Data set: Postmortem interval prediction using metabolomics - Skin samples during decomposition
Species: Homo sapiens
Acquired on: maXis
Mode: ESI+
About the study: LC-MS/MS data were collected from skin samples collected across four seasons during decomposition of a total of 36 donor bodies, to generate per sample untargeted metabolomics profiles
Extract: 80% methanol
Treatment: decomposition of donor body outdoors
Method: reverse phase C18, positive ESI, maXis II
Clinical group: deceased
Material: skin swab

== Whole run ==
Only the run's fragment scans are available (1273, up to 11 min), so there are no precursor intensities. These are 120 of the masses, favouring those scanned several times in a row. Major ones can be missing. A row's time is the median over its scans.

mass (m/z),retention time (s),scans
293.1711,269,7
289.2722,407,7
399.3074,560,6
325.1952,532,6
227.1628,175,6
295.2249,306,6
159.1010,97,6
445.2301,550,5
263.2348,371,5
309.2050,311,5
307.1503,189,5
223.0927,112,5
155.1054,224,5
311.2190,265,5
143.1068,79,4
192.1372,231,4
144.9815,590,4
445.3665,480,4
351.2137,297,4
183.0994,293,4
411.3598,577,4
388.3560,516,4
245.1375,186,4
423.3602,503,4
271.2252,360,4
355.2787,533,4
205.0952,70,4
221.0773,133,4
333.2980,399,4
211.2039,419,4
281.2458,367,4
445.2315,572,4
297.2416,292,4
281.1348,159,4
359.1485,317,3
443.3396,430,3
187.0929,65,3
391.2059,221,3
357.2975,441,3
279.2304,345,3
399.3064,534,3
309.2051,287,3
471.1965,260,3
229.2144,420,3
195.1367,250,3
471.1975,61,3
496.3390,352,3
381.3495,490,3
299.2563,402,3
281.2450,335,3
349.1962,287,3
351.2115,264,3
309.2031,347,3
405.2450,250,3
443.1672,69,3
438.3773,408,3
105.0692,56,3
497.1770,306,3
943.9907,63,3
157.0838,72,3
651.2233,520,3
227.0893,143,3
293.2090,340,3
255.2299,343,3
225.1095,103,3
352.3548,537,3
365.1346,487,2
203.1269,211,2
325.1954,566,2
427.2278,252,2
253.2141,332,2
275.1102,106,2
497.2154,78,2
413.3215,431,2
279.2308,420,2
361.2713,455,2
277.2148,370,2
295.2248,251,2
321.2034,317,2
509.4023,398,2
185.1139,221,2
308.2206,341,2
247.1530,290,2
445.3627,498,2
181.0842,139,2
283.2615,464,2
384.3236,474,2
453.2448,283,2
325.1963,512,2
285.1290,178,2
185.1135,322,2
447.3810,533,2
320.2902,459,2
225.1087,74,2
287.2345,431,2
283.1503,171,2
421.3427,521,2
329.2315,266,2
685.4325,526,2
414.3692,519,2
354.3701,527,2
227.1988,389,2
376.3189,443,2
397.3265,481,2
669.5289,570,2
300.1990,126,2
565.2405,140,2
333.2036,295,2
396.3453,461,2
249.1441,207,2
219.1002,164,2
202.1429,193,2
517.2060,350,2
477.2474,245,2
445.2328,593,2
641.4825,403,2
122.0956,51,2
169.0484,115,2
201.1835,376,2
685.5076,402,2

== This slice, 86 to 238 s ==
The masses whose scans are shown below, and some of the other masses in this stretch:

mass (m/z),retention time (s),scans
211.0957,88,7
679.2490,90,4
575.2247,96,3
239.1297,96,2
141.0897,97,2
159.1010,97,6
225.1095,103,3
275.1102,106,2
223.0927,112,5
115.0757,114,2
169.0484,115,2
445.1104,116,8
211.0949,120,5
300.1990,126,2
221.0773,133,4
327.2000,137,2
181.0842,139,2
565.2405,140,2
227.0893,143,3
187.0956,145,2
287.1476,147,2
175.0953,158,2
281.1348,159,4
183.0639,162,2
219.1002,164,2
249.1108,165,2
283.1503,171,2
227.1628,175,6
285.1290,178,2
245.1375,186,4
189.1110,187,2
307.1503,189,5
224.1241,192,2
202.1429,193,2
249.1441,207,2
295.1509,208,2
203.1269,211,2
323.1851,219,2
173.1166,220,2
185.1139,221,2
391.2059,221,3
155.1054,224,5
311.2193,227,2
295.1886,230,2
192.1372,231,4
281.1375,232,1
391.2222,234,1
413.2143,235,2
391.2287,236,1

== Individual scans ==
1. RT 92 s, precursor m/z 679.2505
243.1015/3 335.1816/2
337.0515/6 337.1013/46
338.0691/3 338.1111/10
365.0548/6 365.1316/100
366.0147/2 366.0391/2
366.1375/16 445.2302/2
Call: Best ion formula, uncertain: C35H35N8O5S+. A better scan would help confirm this. (p = 0.67).
Chance of each structure for C35H34N8O5S [M+H]+:
[C-]#[N+]C(=Cc1cc2c(s1)-c1ccc(N(C)CCOC(=O)NCc3ccc(COc4nc(N)nc5nc[nH]c45)cc3)cc1C2(C)C)C(=O)OC: 0.19
COC(=O)C(C#N)=Cc1cc2c(s1)-c1ccc(N(C)CCOC(=O)NCc3ccc(COc4nc(N)nc5nc[nH]c45)cc3)cc1C2(C)C: 0.09
something else: 0.72

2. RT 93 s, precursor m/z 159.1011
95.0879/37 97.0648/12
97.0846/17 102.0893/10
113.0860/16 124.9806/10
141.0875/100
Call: Ion C8H15O3+, likely [M+H]+ of C8H14O3; structure open.

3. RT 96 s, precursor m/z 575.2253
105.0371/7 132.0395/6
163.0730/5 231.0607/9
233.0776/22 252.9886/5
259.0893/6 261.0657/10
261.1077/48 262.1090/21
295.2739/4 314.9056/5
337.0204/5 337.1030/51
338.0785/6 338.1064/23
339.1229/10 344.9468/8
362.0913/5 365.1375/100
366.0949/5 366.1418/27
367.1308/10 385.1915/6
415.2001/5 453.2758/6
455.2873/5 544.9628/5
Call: Ion C31H36NaO9+, likely [M+Na]+ of C31H36O9; structure open. (p = 0.75).
Peak formulas, by exact mass:
163.0730: C8H12NaO2+
231.0607: C11H12NaO4+
233.0776: C11H14NaO4+
261.1077: C13H18NaO4+
337.1030: C18H18NaO5+
367.1308: C23H20NaO3+

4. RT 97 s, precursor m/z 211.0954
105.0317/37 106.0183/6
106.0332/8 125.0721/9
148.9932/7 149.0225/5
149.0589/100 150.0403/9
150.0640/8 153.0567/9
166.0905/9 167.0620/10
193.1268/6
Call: Tentatively 2-(2-Hydroxyethoxy)ethyl benzoate, O=C(OCCOCCO)c1ccccc1 (C11H14O4, [M+H]+). A better scan would help confirm this. (p = 0.52).
Chance of each structure for C11H14O4 [M+H]+:
2-(2-Hydroxyethoxy)ethyl benzoate, O=C(OCCOCCO)c1ccccc1: 0.52
2-(1-hydroxyethoxy)ethyl benzoate, CC(O)OCCOC(=O)c1ccccc1: 0.03
something else: 0.45
Peak formulas, by exact mass:
149.0225: C8H5O3+
149.0589: C9H9O2+ loss of C2H6O2

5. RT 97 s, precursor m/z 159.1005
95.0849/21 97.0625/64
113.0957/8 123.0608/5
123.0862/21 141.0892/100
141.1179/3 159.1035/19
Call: Composition C8H15O3+; not identified further. A better scan would help confirm this.

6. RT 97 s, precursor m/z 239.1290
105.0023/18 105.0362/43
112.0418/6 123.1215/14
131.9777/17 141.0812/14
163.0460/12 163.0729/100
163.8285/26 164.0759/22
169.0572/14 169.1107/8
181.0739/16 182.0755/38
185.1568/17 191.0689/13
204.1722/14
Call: Composition C13H19O4+; not identified further. A better scan would help confirm this. Much of the strong signal is not assigned to this ion.

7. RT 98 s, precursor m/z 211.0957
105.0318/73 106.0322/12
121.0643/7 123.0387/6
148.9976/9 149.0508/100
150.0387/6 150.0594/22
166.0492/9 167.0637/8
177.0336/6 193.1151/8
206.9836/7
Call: Composition C11H15O4+; not identified further. A better scan would help confirm this. Much of the strong signal is not assigned to this ion.

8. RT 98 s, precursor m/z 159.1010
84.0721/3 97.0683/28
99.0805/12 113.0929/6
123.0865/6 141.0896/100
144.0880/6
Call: Ion C8H15O3+, likely [M+H]+ of C8H14O3; structure open. A better scan would help confirm this. (p = 0.92).
Peak formulas, by exact mass:
99.0805: C6H11O+ loss of C2H4O2
141.0896: C8H13O2+ loss of H2O

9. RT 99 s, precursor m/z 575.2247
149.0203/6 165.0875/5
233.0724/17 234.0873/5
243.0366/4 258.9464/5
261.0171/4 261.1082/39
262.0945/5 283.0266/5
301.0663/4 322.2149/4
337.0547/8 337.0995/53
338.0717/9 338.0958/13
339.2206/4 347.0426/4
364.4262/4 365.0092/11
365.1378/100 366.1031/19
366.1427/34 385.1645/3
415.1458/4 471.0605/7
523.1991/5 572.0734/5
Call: Ion C31H36NaO9+, likely [M+Na]+ of C31H36O9; structure open. (p = 0.73).
Peak formulas, by exact mass:
149.0203: C6H6NaO3+
165.0875: C8H14NaO2+
261.1082: C13H18NaO4+
339.2206: C19H31O5+
347.0426: C16H11O9+

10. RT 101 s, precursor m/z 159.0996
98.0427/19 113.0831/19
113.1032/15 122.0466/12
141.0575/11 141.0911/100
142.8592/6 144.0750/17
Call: Ion C8H15O3+, likely [M+H]+ of C8H14O3; structure open. A better scan would help confirm this. (p = 0.72).
Chance of each structure for C8H14O3 [M+H]+:
5-Oxooctanoic acid, CCCC(=O)CCCC(=O)O: 0.20
5-(hydroxymethyl)-3,3,4-trimethyloxolan-2-one, CC1C(CO)OC(=O)C1(C)C: 0.05
something else: 0.75
Peak formulas, by exact mass:
141.0911: C8H13O2+ loss of H2O

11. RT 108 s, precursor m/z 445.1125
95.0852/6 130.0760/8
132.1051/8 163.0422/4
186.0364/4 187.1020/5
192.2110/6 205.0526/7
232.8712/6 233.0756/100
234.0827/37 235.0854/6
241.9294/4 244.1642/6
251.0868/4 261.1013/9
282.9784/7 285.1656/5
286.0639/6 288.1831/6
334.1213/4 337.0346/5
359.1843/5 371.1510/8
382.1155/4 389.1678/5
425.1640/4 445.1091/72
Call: Best ion formula, uncertain: C20H22NaO10+. This ion alone may not settle the call. Much of the strong signal is not assigned to this ion.

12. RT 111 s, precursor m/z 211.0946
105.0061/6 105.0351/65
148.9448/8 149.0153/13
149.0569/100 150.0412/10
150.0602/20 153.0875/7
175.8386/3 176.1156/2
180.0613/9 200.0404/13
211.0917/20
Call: Composition C11H15O4+; not identified further. A better scan would help confirm this. Much of the strong signal is not assigned to this ion.

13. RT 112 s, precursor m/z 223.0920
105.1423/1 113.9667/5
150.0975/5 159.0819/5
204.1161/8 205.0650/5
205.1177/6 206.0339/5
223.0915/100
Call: Best ion formula, uncertain: C10H16NaO4+. A better scan would help confirm this.

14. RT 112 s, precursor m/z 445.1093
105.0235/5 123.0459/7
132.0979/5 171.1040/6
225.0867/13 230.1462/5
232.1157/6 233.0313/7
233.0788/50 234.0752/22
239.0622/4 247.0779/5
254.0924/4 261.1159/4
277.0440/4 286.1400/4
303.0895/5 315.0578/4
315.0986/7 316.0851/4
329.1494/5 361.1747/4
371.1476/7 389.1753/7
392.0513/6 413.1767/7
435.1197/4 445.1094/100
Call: [M+Na]+ of C20H22O10; a weak lead is Oc1ccc(C2Oc3cc(OC4OCC(O)C(O)C4O)cc(O)c3CC2O)cc1O or something close to it. This ion alone may not settle the call. (p = 0.54).
Peak formulas, by exact mass:
123.0459: C7H7O2+
225.0867: C13H14NaO2+
233.0313: C8H9O8+
303.0895: C16H15O6+ loss of C4H7NaO4
445.1094: C20H22NaO10+ precursor

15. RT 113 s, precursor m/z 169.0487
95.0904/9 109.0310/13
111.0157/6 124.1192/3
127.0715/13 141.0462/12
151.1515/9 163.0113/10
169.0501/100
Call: Composition C8H9O4+; not identified further. A better scan would help confirm this.

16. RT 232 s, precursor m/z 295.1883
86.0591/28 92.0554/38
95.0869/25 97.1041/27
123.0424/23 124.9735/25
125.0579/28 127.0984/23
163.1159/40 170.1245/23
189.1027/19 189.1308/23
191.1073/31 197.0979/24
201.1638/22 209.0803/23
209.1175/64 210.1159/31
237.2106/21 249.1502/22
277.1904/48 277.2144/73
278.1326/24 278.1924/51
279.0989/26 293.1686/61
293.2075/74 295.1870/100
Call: Best ion formula, uncertain: C17H27O4+. A better scan would help confirm this. Much of the strong signal is not assigned to this ion.

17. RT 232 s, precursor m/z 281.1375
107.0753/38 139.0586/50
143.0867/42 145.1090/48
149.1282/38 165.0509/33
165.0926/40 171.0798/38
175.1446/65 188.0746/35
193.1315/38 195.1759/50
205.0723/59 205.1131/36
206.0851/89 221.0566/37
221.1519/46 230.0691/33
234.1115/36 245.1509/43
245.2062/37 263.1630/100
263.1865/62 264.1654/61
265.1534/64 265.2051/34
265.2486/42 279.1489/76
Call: Best ion formula, uncertain: C15H21O5+. The call may need more than this one scan. Much of the strong signal is not assigned to this ion.

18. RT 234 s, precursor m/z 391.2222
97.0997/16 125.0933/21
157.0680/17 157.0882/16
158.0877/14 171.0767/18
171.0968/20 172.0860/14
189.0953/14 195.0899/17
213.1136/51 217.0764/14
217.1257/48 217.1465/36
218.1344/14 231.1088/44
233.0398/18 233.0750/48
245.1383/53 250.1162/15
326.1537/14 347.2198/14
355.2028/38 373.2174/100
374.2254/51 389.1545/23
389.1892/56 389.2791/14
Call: Mass differences fit 2 H2O to 355.2028. Fragments with one fitting formula: 97.0997 C7H13+.

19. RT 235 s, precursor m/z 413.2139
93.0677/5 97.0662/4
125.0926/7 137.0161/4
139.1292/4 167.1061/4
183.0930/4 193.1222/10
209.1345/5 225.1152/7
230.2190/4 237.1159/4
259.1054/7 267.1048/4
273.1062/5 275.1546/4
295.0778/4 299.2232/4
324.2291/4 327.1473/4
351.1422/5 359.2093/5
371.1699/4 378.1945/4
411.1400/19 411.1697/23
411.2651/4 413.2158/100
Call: Composition C19H34NaO8+; not identified further. This ion alone may not settle the call.

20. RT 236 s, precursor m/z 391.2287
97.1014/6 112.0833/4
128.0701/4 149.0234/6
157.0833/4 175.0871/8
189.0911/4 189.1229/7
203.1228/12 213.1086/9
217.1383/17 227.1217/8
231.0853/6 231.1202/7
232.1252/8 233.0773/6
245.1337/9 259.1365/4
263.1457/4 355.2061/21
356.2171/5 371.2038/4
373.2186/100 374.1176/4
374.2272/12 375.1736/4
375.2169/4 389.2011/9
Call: Best ion formula, uncertain: C19H35O8+.
Peak formulas, by exact mass:
97.1014: C7H13+
149.0234: C8H5O3+
231.0853: C10H15O6+ loss of C9H20O2
373.2186: C19H33O7+ loss of H2O

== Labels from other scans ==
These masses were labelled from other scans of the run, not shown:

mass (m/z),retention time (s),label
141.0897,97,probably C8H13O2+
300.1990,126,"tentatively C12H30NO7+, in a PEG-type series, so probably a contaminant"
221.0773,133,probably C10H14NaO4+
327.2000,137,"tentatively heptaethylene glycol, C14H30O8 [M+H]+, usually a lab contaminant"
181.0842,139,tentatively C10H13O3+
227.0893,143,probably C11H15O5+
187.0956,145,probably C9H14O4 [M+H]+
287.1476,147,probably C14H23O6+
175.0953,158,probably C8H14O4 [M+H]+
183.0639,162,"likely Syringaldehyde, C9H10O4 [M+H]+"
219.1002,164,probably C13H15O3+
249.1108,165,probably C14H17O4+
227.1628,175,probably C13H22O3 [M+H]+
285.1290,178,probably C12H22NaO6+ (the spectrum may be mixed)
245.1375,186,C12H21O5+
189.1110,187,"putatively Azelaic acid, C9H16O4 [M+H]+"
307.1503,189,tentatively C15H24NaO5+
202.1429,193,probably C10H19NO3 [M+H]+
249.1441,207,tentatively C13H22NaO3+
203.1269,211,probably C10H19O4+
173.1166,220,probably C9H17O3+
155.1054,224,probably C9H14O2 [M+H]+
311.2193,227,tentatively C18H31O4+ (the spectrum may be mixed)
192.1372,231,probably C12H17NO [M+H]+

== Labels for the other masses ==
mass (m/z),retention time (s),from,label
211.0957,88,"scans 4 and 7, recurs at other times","tentatively 2-(2-Hydroxyethoxy)ethyl benzoate, C11H14O4 [M+H]+, usually a lab contaminant (perhaps background, or a peak's tail)"
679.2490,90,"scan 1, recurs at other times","tentatively C35H35N8O5S+ (perhaps background, or a peak's tail)"
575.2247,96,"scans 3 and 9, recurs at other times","probably C31H36O9 [M+Na]+ (perhaps background, or a peak's tail)"
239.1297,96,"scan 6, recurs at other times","probably C13H19O4+ (the spectrum may be mixed) (perhaps background, or a peak's tail)"
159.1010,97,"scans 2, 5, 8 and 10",probably C8H14O3 [M+H]+
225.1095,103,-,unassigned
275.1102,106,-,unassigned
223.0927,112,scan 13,tentatively C10H16NaO4+
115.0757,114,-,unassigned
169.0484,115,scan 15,probably C8H9O4+
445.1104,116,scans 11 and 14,"tentatively Oc1ccc(C2Oc3cc(OC4OCC(O)C(O)C4O)cc(O)c3CC2O)cc1O or an isomer, C20H22O10 [M+Na]+"
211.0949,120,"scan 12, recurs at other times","probably C11H15O4+ (the spectrum may be mixed) (perhaps background, or a peak's tail)"
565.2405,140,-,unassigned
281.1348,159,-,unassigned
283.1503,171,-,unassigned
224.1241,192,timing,probably [M+Na]+ of the molecule that gives 202.1429 (C10H19NO3)
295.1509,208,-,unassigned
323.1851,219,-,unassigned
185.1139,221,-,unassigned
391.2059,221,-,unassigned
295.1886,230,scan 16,tentatively C17H27O4+ (the spectrum may be mixed)
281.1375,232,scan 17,tentatively C15H21O5+ (the spectrum may be mixed)
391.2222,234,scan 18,unassigned
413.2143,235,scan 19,probably C19H34NaO8+
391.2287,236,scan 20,tentatively C19H35O8+

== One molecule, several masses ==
- At 193 s, 2 masses probably come from one molecule, C10H19NO3: 202.1429 [M+H]+ and 224.1241 [M+Na]+.